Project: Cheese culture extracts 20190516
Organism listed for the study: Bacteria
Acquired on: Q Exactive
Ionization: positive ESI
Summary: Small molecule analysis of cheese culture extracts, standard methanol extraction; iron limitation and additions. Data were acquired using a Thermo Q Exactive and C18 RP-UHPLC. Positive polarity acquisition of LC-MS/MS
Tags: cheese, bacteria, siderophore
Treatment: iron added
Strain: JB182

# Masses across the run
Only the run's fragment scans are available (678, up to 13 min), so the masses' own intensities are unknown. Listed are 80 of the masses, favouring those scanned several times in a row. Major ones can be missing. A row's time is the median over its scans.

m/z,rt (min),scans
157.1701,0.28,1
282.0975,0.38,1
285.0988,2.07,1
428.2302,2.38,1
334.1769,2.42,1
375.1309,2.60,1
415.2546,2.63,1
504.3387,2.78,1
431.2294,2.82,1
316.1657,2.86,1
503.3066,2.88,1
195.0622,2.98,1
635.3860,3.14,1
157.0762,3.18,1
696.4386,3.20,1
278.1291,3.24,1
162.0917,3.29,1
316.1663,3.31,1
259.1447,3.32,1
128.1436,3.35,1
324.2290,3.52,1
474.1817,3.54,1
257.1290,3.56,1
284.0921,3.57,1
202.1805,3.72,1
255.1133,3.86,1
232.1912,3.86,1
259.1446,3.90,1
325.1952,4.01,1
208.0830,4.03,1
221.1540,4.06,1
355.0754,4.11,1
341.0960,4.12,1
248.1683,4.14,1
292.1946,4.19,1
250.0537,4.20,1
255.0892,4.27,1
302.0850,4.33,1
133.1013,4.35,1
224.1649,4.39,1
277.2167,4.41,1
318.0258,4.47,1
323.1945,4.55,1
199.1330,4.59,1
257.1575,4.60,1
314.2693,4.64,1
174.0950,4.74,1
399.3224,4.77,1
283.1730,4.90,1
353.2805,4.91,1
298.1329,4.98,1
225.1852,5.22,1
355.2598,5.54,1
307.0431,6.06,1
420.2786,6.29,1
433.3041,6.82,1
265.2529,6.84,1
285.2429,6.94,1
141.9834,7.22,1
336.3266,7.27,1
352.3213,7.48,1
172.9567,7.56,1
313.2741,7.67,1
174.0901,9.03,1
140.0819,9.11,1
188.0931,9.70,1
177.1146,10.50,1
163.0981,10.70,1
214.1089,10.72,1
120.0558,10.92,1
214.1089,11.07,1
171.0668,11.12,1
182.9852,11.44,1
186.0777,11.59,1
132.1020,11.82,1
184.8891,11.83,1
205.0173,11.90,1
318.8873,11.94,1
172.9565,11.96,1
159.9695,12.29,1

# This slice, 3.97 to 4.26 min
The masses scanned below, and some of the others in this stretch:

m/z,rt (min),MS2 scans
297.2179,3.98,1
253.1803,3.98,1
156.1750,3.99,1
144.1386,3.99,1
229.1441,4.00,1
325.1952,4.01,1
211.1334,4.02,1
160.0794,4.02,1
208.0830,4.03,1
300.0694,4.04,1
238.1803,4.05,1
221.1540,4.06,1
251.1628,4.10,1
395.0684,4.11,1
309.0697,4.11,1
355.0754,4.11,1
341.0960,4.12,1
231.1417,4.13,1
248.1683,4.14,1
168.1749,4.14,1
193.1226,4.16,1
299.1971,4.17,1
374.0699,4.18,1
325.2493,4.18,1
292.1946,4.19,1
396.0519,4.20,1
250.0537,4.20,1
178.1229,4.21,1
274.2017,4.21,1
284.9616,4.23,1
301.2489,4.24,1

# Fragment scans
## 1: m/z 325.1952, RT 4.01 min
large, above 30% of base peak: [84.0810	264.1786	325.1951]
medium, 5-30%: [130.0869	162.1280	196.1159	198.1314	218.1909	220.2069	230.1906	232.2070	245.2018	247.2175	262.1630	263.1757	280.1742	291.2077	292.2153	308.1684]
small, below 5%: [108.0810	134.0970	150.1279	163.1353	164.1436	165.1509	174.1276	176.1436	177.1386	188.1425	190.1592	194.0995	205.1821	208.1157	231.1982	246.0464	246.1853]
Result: Ion C17H29N2O2S+; neutral C17H28N2O2S, RDBE 5; structure open.
Peak assignments: 325.1951 C17H29N2O2S+ (precursor); 308.1684 C17H26NO2S+ (loss of NH3); 291.2077 C17H27N2O2+ (loss of H2S); 280.1742 C16H26NOS+ (loss of CH3NO); 264.1786 C16H26NS+ (loss of CH3NO2); 263.1757 C15H23N2O2+ (loss of C2H6S); 262.1630 C16H24NS+ (loss of CH5NO2); 247.2175 C16H27N2+ (loss of CH2O2S); 245.2018 C16H25N2+ (loss of CH4O2S); 232.2070 C16H26N+ (loss of CH3NO2S); 230.1906 C16H24N+ (loss of CH5NO2S); 220.2069 C15H26N+; 218.1909 C15H24N+; 198.1314 C11H20NS+; 196.1159 C11H18NS+; 174.1276 C12H16N+; 162.1280 C11H16N+; 130.0869 C6H12NO2+; 84.0810 C5H10N+

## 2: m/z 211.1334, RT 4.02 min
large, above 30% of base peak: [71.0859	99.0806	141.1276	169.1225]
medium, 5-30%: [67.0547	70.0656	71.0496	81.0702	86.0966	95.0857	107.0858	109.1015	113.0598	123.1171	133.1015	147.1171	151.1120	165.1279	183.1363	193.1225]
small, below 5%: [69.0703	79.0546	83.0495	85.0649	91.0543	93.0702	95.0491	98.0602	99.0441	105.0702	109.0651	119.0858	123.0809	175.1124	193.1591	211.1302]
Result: Level 4: C12H19O3+.
Peak assignments: 193.1225 C12H17O2+ (loss of H2O); 169.1225 C10H17O2+ (loss of C2H2O); 165.1279 C11H17O+ (loss of CH2O2); 151.1120 C10H15O+ (loss of C2H4O2); 147.1171 C11H15+ (loss of CH2O2 + H2O); 141.1276 C9H17O+ (loss of C3H2O2); 133.1015 C10H13+ (loss of C2H6O3); 123.1171 C9H15+ (loss of C3H4O3); 123.0809 C8H11O+ (loss of C4H8O2); 113.0598 C6H9O2+ (loss of C6H10O); 109.1015 C8H13+; 107.0858 C8H11+; 105.0702 C8H9+; 99.0806 C6H11O+; 95.0857 C7H11+; 95.0491 C6H7O+; 91.0543 C7H7+; 83.0495 C5H7O+; 81.0702 C6H9+; 71.0859 C5H11+; 71.0496 C4H7O+; 67.0547 C5H7+

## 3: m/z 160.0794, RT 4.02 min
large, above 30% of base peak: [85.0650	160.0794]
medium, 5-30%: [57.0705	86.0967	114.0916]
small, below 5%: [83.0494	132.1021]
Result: Tentative composition C7H14NOS+.
Peak assignments: 160.0794 C7H14NOS+ (precursor); 114.0916 C6H12NO+ (loss of CH2S); 86.0967 C5H12N+ (loss of C2H2OS); 85.0650 C5H9O+ (loss of C2H5NS); 57.0705 C4H9+

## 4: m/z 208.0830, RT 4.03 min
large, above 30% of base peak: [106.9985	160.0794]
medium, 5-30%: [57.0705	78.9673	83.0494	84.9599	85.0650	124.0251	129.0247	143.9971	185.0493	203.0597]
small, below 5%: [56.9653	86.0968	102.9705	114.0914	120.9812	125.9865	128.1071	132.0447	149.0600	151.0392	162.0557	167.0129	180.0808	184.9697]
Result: C8H18NOS2+; most likely C8H17NOS2 as [M+H]+. No structure assigned. Class: Fatty Acyls.
Peak assignments: 160.0794 C7H14NOS+ (loss of CH4S); 124.0251 C3H10NS2+ (loss of C5H8O); 106.9985 C3H7S2+; 85.0650 C5H9O+; 83.0494 C5H7O+; 78.9673 CH3S2+; 57.0705 C4H9+

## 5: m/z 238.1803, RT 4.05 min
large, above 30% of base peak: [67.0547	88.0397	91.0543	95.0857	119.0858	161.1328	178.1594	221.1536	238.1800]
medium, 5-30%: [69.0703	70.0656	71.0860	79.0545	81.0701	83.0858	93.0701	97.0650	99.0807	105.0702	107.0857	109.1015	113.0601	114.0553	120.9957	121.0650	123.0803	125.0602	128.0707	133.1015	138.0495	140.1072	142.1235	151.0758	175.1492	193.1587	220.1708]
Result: Ion formula C14H24NO2+; adduct and structure open.
Peak assignments: 238.1800 C14H24NO2+ (precursor); 221.1536 C14H21O2+ (loss of NH3); 220.1708 C14H22NO+ (loss of H2O); 193.1587 C13H21O+ (loss of CH3NO); 178.1594 C12H20N+ (loss of C2H4O2); 175.1492 C13H19+ (loss of CH5NO2); 161.1328 C12H17+ (loss of C2H7NO2); 151.0758 C9H11O2+ (loss of C5H13N); 142.1235 C8H16NO+ (loss of C6H8O); 140.1072 C8H14NO+ (loss of C6H10O); 133.1015 C10H13+; 128.0707 C6H10NO2+; 125.0602 C7H9O2+; 123.0803 C8H11O+; 121.0650 C8H9O+; 119.0858 C9H11+; 114.0553 C5H8NO2+; 113.0601 C6H9O2+; 109.1015 C8H13+; 107.0857 C8H11+; 105.0702 C8H9+; 99.0807 C6H11O+; 97.0650 C6H9O+; 95.0857 C7H11+; 93.0701 C7H9+; 91.0543 C7H7+; 88.0397 C3H6NO2+; 83.0858 C6H11+; 81.0701 C6H9+; 79.0545 C6H7+; 71.0860 C5H11+; 70.0656 C4H8N+; 69.0703 C5H9+; 67.0547 C5H7+

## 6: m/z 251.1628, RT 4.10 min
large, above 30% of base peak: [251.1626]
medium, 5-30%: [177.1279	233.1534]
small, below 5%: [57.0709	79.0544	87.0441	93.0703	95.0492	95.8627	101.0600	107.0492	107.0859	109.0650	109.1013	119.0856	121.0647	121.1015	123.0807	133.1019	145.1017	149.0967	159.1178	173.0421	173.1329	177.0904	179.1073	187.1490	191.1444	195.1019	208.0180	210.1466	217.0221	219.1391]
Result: Neutral losses: H2O to 233.1534. Low-mass fragments fit 173.1329 C13H17+, 145.1017 C11H13+, 123.0807 C8H11O+, 121.1015 C9H13+, 121.0647 C8H9O+, 119.0856 C9H11+, 109.1013 C8H13+, 109.0650 C7H9O+, 107.0859 C8H11+, 107.0492 C7H7O+, 101.0600 C5H9O2+, 95.0492 C6H7O+, 93.0703 C7H9+, 87.0441 C4H7O2+, 79.0544 C6H7+.

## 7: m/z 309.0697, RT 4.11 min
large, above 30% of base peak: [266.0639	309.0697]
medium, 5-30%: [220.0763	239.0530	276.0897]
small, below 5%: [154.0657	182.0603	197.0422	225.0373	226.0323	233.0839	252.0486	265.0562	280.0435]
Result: Ion formula C17H13N2O2S+; adduct and structure open.
Peak assignments: 309.0697 C17H13N2O2S+ (precursor); 266.0639 C16H12NOS+ (loss of HNCO); 239.0530 C15H11OS+ (loss of C2H2N2O); 220.0763 C15H10NO+ (loss of C2H3NOS)

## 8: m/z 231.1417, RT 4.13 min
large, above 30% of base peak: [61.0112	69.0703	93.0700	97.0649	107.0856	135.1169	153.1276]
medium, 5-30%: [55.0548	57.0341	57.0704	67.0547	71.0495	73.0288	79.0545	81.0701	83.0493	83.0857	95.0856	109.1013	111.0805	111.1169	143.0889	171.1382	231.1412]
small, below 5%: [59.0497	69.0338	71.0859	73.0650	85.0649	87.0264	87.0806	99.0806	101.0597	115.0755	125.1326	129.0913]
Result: Ion formula C12H23O2S+; adduct and structure open.
Peak assignments: 231.1412 C12H23O2S+ (precursor); 171.1382 C10H19O2+ (loss of C2H4S); 153.1276 C10H17O+ (loss of C2H6OS); 143.0889 C8H15S+ (loss of C4H8O2); 135.1169 C10H15+; 115.0755 C6H11O2+; 111.1169 C8H15+; 111.0805 C7H11O+; 109.1013 C8H13+; 107.0856 C8H11+; 97.0649 C6H9O+; 95.0856 C7H11+; 93.0700 C7H9+; 83.0857 C6H11+; 83.0493 C5H7O+; 81.0701 C6H9+; 79.0545 C6H7+; 73.0288 C3H5O2+; 71.0495 C4H7O+; 69.0703 C5H9+; 67.0547 C5H7+; 61.0112 C2H5S+; 57.0704 C4H9+; 57.0341 C3H5O+; 55.0548 C4H7+

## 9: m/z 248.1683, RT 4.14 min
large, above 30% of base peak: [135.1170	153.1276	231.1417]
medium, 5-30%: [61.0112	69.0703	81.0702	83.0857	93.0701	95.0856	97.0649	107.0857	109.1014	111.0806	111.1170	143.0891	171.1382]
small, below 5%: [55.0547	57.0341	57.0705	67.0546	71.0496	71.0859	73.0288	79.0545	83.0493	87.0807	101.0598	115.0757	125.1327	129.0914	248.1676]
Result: Ion formula C12H26NO2S+; adduct and structure open.
Peak assignments: 248.1676 C12H26NO2S+ (precursor); 231.1417 C12H23O2S+ (loss of NH3); 171.1382 C10H19O2+ (loss of C2H7NS); 153.1276 C10H17O+; 143.0891 C8H15S+; 135.1170 C10H15+; 111.1170 C8H15+; 111.0806 C7H11O+; 109.1014 C8H13+; 107.0857 C8H11+; 97.0649 C6H9O+; 95.0856 C7H11+; 93.0701 C7H9+; 83.0857 C6H11+; 81.0702 C6H9+; 71.0496 C4H7O+; 69.0703 C5H9+; 61.0112 C2H5S+; 57.0705 C4H9+

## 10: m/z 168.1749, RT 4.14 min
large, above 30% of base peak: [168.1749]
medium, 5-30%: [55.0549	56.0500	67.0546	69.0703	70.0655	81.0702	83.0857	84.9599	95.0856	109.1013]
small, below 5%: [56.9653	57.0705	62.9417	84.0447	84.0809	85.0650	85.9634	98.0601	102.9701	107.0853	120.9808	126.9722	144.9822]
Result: Ion formula C11H22N+; adduct and structure open.
Peak assignments: 168.1749 C11H22N+ (precursor); 109.1013 C8H13+ (loss of C3H9N); 95.0856 C7H11+ (loss of C4H11N); 84.0809 C5H10N+ (loss of C6H12); 83.0857 C6H11+ (loss of C5H11N); 81.0702 C6H9+ (loss of C5H13N); 70.0655 C4H8N+ (loss of C7H14); 69.0703 C5H9+ (loss of C6H13N); 67.0546 C5H7+; 57.0705 C4H9+; 56.0500 C3H6N+; 55.0549 C4H7+

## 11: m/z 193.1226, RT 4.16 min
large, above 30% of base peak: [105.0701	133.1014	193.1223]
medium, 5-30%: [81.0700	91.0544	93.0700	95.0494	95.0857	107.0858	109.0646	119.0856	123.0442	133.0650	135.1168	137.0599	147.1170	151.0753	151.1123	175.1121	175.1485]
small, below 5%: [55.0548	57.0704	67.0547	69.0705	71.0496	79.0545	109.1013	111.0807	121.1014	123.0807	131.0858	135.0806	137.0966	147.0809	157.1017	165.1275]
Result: Ion formula C12H17O2+; adduct and structure open.
Peak assignments: 193.1223 C12H17O2+ (precursor); 175.1121 C12H15O+ (loss of H2O); 165.1275 C11H17O+ (loss of CO); 151.1123 C10H15O+ (loss of C2H2O); 151.0753 C9H11O2+ (loss of C3H6); 147.1170 C11H15+ (loss of CH2O2); 137.0966 C9H13O+ (loss of C3H4O); 137.0599 C8H9O2+ (loss of C4H8); 135.1168 C10H15+ (loss of C2H2O2); 133.1014 C10H13+ (loss of C2H4O2); 133.0650 C9H9O+ (loss of C3H8O); 131.0858 C10H11+ (loss of C2H6O2); 123.0442 C7H7O2+ (loss of C5H10); 119.0856 C9H11+ (loss of C3H6O2); 109.0646 C7H9O+ (loss of C5H8O); 107.0858 C8H11+ (loss of C4H6O2); 105.0701 C8H9+ (loss of C4H8O2); 95.0857 C7H11+ (loss of C5H6O2); 95.0494 C6H7O+ (loss of C6H10O); 93.0700 C7H9+; 91.0544 C7H7+; 81.0700 C6H9+; 79.0545 C6H7+
Candidates for C12H18O3 [M+H-H2O]+, with the chance of each: Jasmonic acid, CCC=CCC1C(=O)CCC1CC(=O)O (14%); other (86%)

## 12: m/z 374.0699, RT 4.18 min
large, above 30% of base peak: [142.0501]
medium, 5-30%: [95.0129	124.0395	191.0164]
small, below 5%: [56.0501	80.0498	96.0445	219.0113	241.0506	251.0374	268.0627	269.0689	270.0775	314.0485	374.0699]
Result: C18H16NO6S+ fits the precursor's mass; [M+H]+ of C18H15NO6S. Structure not assigned.
Peak assignments: 374.0699 C18H16NO6S+ (precursor); 191.0164 C10H7O2S+; 142.0501 C6H8NO3+; 124.0395 C6H6NO2+; 95.0129 C5H3O2+

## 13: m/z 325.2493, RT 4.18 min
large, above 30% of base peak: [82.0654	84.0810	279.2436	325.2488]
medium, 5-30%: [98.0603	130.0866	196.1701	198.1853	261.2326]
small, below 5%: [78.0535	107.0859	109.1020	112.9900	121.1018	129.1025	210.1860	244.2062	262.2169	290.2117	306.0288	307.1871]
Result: Ion formula C18H33N2O3+; adduct and structure open.
Peak assignments: 325.2488 C18H33N2O3+ (precursor); 279.2436 C17H31N2O+ (loss of CH2O2); 261.2326 C17H29N2+ (loss of CH2O2 + H2O); 244.2062 C17H26N+; 198.1853 C12H24NO+; 196.1701 C12H22NO+; 130.0866 C6H12NO2+; 98.0603 C5H8NO+; 84.0810 C5H10N+; 82.0654 C5H8N+

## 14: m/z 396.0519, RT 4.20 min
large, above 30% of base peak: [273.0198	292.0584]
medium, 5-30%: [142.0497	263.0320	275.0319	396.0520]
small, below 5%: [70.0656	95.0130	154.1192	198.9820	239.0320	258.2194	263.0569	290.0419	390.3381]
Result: Elutes with scan 12, and the two masses fit one molecule, C18H15NO6S, as [M+H]+ there and [M+Na]+ here. Going by this scan only: Candidate ion formulas, none certain: C13H19NO9PS+, score 0.11. Low-mass fragments fit 142.0497 C6H8NO3+.

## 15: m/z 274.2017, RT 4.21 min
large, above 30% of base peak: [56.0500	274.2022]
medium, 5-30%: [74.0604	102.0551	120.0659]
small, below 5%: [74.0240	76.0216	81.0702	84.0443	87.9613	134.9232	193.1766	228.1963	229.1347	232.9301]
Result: C14H28NO4+; most likely C14H27NO4 as [M+H]+. No structure assigned. Class: Carboxylic acids and derivatives.
Peak assignments: 274.2022 C14H28NO4+ (precursor); 120.0659 C4H10NO3+; 102.0551 C4H8NO2+; 74.0604 C3H8NO+; 56.0500 C3H6N+
Candidates for C14H27NO4 [M+H]+, with the chance of each: CCCCCCCCCC(=O)OCCC(N)C(=O)O (in silico) (16%); other (84%)

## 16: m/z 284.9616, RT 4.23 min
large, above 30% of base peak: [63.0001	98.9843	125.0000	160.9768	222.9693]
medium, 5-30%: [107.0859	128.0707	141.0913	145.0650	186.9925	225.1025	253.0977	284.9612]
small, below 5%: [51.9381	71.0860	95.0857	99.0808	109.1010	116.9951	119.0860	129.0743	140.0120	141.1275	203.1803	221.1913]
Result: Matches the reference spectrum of Tris(2-chloroethyl) phosphate. Formula C6H12Cl3O4P, ion [M+H]+, structure O=P(OCCCl)(OCCCl)OCCCl. Class: Organic acids and derivatives / Organic phosphoric acids and derivatives.

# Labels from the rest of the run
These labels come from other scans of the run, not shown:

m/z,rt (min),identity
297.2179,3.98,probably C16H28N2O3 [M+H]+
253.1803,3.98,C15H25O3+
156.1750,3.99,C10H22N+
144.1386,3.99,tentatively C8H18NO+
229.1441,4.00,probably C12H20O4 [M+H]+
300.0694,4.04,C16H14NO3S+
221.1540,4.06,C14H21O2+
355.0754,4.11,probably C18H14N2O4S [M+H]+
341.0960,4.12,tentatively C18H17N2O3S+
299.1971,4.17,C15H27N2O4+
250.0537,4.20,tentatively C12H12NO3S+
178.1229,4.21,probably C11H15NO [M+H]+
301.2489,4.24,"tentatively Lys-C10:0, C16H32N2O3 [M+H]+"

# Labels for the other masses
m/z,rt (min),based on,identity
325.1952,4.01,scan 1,C17H29N2O2S+
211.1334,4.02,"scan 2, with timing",probably [M+H-H2O]+ of the molecule that gives 229.1441 (C12H20O4)
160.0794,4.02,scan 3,tentatively C7H14NOS+
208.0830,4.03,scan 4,probably C8H17NOS2 [M+H]+
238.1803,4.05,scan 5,C14H24NO2+
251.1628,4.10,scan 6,unassigned
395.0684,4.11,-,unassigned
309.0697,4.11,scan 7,C17H13N2O2S+
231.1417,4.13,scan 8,C12H23O2S+
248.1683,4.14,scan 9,C12H26NO2S+
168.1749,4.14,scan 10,C11H22N+
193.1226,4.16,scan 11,C12H17O2+
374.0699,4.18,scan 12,probably C18H15NO6S [M+H]+
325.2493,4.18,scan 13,C18H33N2O3+
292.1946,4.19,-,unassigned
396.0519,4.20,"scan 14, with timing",probably [M+Na]+ of the molecule that gives 374.0699 (C18H15NO6S)
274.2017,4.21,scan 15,probably C14H27NO4 [M+H]+
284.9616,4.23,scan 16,"putatively Tris(2-chloroethyl) phosphate, C6H12Cl3O4P [M+H]+, usually a lab contaminant"

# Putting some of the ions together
- At 4.00 min, 2 masses probably come from one molecule, C12H20O4: 229.1441 [M+H]+ and 211.1334 [M+H-H2O]+.
- At 4.18 min, 2 masses probably come from one molecule, C18H15NO6S: 374.0699 [M+H]+ and 396.0519 [M+Na]+.